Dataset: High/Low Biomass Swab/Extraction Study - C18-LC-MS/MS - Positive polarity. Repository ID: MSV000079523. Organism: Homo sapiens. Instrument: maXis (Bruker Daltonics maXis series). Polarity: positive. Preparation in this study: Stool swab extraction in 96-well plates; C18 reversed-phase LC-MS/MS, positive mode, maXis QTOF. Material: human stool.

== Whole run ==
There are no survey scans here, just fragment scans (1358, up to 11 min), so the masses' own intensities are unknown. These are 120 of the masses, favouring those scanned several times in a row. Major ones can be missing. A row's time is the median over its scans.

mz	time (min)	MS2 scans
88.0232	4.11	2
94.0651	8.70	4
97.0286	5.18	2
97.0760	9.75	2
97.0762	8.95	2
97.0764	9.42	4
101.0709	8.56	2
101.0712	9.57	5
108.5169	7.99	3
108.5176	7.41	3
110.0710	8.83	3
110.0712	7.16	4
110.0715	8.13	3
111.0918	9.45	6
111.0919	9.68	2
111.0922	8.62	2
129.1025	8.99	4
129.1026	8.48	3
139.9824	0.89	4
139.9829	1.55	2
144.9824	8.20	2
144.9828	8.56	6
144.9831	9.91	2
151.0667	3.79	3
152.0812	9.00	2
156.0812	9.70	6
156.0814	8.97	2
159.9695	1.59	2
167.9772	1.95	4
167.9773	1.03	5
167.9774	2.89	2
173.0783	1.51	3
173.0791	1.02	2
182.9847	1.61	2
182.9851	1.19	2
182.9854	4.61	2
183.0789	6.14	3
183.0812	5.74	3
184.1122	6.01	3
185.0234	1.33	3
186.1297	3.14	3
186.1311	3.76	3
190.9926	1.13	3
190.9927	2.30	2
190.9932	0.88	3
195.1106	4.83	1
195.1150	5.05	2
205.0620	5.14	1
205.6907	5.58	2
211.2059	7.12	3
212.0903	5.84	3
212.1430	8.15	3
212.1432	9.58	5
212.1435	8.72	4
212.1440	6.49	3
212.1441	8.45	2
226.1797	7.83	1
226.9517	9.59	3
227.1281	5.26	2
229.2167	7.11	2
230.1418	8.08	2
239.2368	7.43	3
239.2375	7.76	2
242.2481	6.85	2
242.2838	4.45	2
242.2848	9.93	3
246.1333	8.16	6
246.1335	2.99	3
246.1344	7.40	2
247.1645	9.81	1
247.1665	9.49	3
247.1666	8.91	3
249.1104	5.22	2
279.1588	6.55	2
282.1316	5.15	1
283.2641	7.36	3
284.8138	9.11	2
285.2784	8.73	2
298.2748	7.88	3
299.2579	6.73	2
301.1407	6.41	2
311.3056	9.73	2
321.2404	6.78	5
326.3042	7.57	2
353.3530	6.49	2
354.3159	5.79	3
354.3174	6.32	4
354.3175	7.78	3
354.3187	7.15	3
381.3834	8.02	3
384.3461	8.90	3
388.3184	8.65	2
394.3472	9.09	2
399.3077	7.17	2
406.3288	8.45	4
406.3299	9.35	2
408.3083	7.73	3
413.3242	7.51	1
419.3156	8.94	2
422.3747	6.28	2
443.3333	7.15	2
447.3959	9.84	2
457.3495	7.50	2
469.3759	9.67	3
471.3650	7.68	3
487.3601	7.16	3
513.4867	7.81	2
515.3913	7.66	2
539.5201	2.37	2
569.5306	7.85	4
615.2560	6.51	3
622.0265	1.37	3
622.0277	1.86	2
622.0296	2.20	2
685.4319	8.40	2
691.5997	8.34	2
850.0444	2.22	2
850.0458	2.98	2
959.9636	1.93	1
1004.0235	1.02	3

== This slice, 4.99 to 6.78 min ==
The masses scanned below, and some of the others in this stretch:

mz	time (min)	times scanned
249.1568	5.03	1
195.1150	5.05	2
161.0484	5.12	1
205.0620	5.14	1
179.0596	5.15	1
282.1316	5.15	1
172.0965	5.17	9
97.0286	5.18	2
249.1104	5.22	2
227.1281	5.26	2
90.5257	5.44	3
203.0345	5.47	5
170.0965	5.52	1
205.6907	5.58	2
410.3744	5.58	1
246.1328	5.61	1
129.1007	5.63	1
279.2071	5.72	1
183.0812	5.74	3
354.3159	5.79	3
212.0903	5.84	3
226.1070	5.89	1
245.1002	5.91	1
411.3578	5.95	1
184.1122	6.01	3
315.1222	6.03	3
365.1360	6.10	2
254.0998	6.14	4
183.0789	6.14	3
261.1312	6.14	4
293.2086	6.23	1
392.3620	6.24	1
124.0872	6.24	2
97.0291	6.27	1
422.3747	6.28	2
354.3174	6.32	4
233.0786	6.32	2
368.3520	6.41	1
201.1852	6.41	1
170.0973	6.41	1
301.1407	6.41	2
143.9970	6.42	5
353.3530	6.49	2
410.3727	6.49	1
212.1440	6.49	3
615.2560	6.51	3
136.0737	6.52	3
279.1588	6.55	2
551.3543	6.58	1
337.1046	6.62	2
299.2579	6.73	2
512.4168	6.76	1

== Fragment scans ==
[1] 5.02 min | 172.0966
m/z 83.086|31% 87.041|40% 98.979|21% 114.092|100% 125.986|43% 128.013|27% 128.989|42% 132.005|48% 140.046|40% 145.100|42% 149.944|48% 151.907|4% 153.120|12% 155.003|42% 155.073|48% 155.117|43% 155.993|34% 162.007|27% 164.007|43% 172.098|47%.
Best ion formula, uncertain: C8H14NO3+. May be an in-source fragment.

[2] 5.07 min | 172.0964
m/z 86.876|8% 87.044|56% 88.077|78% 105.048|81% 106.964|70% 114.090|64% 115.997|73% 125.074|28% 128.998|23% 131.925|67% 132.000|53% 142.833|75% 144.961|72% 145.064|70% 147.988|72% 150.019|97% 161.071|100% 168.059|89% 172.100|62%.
Fragments with one fitting formula: 88.077 C4H10NO+, 87.044 C4H7O2+.

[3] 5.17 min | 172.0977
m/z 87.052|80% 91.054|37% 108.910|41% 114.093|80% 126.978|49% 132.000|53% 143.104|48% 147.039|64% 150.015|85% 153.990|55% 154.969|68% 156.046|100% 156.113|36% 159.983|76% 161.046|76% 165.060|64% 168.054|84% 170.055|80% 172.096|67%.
Best ion formula, uncertain: C8H14NO3+. This ion alone may not settle the call. Some main peaks are unassigned, so the spectrum may be mixed.

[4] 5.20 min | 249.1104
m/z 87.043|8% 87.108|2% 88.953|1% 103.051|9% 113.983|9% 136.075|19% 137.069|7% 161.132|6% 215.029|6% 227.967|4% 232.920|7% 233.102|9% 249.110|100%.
Best ion formula, uncertain: C12H18NaO4+. This scan alone may not settle the call.

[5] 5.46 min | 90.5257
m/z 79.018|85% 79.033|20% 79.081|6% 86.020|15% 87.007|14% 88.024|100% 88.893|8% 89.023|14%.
Unassigned.

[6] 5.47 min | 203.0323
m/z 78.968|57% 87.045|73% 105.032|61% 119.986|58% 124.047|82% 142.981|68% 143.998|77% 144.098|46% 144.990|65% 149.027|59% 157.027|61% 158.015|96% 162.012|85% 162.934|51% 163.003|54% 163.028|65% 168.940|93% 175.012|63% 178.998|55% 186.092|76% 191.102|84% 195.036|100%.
Neutral losses: CH2O2 to 157.027.

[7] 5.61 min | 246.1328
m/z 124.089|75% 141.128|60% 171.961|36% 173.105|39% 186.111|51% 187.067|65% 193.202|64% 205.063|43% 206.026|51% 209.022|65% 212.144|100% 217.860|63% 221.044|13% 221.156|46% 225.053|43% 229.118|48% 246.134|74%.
Neutral losses: H2S to 212.144, C2H4O2 to 186.111.

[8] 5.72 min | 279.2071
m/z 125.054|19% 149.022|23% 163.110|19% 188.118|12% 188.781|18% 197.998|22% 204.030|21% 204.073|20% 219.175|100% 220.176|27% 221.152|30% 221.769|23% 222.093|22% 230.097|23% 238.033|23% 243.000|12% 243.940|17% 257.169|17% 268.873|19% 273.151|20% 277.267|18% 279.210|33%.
Best ion formula, uncertain: C16H27N2O2+. Some main peaks are unassigned, so the spectrum may be mixed.

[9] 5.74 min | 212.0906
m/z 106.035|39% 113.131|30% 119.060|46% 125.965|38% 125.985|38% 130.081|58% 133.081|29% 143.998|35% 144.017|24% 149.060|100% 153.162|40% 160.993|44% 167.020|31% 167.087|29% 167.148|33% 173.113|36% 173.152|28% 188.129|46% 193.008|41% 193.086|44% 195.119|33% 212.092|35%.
Best ion formula, uncertain: C8H15NNaO4+. This ion alone may not settle the call. Some main peaks are unassigned, so the spectrum may be mixed.

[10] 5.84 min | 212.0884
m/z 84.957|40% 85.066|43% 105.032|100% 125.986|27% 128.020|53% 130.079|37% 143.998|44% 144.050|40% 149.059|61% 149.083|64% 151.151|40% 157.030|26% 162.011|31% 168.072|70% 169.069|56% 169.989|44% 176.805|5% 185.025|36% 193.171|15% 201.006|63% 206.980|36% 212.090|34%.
Best ion formula, uncertain: C8H15NNaO4+. This ion alone may not settle the call. Some main peaks are unassigned, so the spectrum may be mixed.

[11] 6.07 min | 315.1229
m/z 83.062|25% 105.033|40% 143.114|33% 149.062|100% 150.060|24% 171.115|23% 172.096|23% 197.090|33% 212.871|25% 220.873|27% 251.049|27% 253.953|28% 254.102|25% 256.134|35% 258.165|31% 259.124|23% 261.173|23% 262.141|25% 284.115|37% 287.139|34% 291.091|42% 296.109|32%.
Best ion formula, uncertain: C18H19O5+. This scan alone may not settle the call. Some main peaks are unassigned, so the spectrum may be mixed.

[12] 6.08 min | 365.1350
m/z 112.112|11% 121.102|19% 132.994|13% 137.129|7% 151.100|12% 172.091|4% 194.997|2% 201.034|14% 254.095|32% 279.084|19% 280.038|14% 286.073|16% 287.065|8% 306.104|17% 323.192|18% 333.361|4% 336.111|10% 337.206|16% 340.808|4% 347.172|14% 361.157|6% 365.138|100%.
Best ion formula, uncertain: C20H22NaO5+. This ion alone may not settle the call.

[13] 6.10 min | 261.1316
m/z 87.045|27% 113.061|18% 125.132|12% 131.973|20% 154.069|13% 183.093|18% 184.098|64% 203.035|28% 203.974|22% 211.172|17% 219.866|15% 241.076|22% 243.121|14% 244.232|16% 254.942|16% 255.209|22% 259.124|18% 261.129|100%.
Neutral losses: H2O to 243.121. Fragments with one fitting formula: 125.132 C9H17+, 87.045 C4H7O2+.

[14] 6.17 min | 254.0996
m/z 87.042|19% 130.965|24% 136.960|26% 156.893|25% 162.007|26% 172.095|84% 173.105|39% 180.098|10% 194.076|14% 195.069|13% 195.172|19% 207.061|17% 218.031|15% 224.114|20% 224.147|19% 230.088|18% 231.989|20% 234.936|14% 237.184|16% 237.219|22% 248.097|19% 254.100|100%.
Best ion formula, uncertain: C10H17NNaO5+. This scan alone may not settle the call. Some main peaks are unassigned, so the spectrum may be mixed.

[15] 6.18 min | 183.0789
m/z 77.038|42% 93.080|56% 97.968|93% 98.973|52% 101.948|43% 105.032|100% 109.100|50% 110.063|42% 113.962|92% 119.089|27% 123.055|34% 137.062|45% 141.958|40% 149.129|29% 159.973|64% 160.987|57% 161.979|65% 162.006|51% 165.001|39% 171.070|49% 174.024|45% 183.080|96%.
Neutral losses: C6H6 to 105.032.

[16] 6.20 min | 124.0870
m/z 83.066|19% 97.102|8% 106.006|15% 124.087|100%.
Best ion formula, uncertain: C6H10N3+. This scan alone may not settle the call.

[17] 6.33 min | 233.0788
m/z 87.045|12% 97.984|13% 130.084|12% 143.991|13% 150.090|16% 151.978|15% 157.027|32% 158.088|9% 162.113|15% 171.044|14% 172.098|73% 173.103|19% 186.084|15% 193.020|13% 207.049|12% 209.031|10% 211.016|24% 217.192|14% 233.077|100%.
Best ion formula, uncertain: C11H14NaO4+. This ion alone may not settle the call. Some main peaks are unassigned, so the spectrum may be mixed.

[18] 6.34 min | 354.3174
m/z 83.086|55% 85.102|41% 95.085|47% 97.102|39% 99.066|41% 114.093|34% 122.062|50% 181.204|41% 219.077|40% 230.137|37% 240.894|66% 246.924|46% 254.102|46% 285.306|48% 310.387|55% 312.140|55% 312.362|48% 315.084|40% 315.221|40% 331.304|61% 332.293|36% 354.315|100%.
Best ion formula, uncertain: C23H41NNa+. This ion alone may not settle the call. Some main peaks are unassigned, so the spectrum may be mixed.

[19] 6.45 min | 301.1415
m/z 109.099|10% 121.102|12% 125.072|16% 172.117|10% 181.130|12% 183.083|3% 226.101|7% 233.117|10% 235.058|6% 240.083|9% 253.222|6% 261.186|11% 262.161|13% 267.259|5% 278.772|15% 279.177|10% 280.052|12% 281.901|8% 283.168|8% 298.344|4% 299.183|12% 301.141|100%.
Composition C16H22NaO4+; not identified further. This ion alone may not settle the call.

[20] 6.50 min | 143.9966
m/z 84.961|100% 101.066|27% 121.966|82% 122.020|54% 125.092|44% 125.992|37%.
Likely inorganic or metal-containing ion. This scan alone may not settle the call. (p = 0.70)

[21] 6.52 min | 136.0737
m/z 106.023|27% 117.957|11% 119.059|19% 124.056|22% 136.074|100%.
Best ion formula, uncertain: C6H11NNaO+. This scan alone may not settle the call.

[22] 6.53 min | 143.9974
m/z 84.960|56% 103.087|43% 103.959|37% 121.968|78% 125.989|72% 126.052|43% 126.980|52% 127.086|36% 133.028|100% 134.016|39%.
Likely inorganic or metal-containing ion. This scan alone may not settle the call. (p = 0.55)

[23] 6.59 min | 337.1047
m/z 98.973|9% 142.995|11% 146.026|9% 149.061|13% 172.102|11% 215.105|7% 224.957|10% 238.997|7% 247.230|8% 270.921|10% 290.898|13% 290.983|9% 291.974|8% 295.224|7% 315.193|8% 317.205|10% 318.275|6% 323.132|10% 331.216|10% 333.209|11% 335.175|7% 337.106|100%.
Best ion formula, uncertain: C18H18NaO5+. This ion alone may not settle the call.

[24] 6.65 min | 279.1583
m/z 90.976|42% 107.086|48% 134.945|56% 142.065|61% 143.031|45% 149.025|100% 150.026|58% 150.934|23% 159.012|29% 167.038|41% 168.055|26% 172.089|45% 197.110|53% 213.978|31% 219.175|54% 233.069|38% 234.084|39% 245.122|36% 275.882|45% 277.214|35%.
Best ion formula, uncertain: C16H23O4+. This scan alone may not settle the call. Some main peaks are unassigned, so the spectrum may be mixed.

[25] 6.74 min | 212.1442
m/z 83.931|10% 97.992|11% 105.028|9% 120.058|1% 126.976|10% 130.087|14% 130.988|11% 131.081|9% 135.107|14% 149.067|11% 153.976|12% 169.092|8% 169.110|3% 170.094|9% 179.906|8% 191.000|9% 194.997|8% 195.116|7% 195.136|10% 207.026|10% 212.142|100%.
Best ion formula, uncertain: C15H18N+. This scan alone may not settle the call.

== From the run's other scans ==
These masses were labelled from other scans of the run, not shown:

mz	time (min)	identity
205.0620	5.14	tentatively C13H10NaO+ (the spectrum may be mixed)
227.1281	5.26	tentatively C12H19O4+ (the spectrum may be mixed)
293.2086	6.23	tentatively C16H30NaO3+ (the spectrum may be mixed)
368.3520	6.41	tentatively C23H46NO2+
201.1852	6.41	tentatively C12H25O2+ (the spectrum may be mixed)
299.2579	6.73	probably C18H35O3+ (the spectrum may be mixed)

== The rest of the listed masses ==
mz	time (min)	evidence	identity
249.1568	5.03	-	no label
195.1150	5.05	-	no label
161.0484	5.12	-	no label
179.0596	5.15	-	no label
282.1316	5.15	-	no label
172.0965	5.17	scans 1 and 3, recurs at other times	tentatively C8H14NO3+ (perhaps background, or a peak's tail)
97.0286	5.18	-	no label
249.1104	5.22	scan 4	tentatively C12H18NaO4+
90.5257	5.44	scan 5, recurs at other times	no label (perhaps background, or a peak's tail)
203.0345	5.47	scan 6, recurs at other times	no label (perhaps background, or a peak's tail)
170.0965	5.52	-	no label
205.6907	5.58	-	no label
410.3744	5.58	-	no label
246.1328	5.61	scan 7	no label
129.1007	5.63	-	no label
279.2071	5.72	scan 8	tentatively C16H27N2O2+ (the spectrum may be mixed)
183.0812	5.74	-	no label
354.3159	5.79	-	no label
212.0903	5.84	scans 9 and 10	tentatively C8H15NNaO4+ (the spectrum may be mixed)
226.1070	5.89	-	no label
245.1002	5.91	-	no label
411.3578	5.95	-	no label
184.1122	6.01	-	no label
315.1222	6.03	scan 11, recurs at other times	tentatively C18H19O5+ (the spectrum may be mixed) (perhaps background, or a peak's tail)
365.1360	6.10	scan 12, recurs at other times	tentatively C20H22NaO5+ (perhaps background, or a peak's tail)
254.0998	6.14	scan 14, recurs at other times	tentatively C10H17NNaO5+ (the spectrum may be mixed) (perhaps background, or a peak's tail)
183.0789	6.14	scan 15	no label
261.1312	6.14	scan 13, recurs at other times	no label (perhaps background, or a peak's tail)
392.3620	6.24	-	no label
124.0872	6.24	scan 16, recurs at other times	tentatively C6H10N3+ (perhaps background, or a peak's tail)
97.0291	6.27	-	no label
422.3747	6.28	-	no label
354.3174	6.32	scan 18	tentatively C23H41NNa+ (the spectrum may be mixed)
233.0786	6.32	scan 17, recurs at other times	tentatively C11H14NaO4+ (the spectrum may be mixed) (perhaps background, or a peak's tail)
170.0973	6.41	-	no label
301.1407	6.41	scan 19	probably C16H22NaO4+
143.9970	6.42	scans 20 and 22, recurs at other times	probably an inorganic or metal-containing ion (perhaps background, or a peak's tail)
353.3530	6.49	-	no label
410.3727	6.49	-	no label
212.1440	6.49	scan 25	tentatively C15H18N+
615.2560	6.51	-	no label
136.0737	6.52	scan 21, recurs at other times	tentatively C6H11NNaO+ (perhaps background, or a peak's tail)
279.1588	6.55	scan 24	tentatively C16H23O4+ (the spectrum may be mixed)
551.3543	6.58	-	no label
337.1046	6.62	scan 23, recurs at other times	tentatively C18H18NaO5+ (perhaps background, or a peak's tail)
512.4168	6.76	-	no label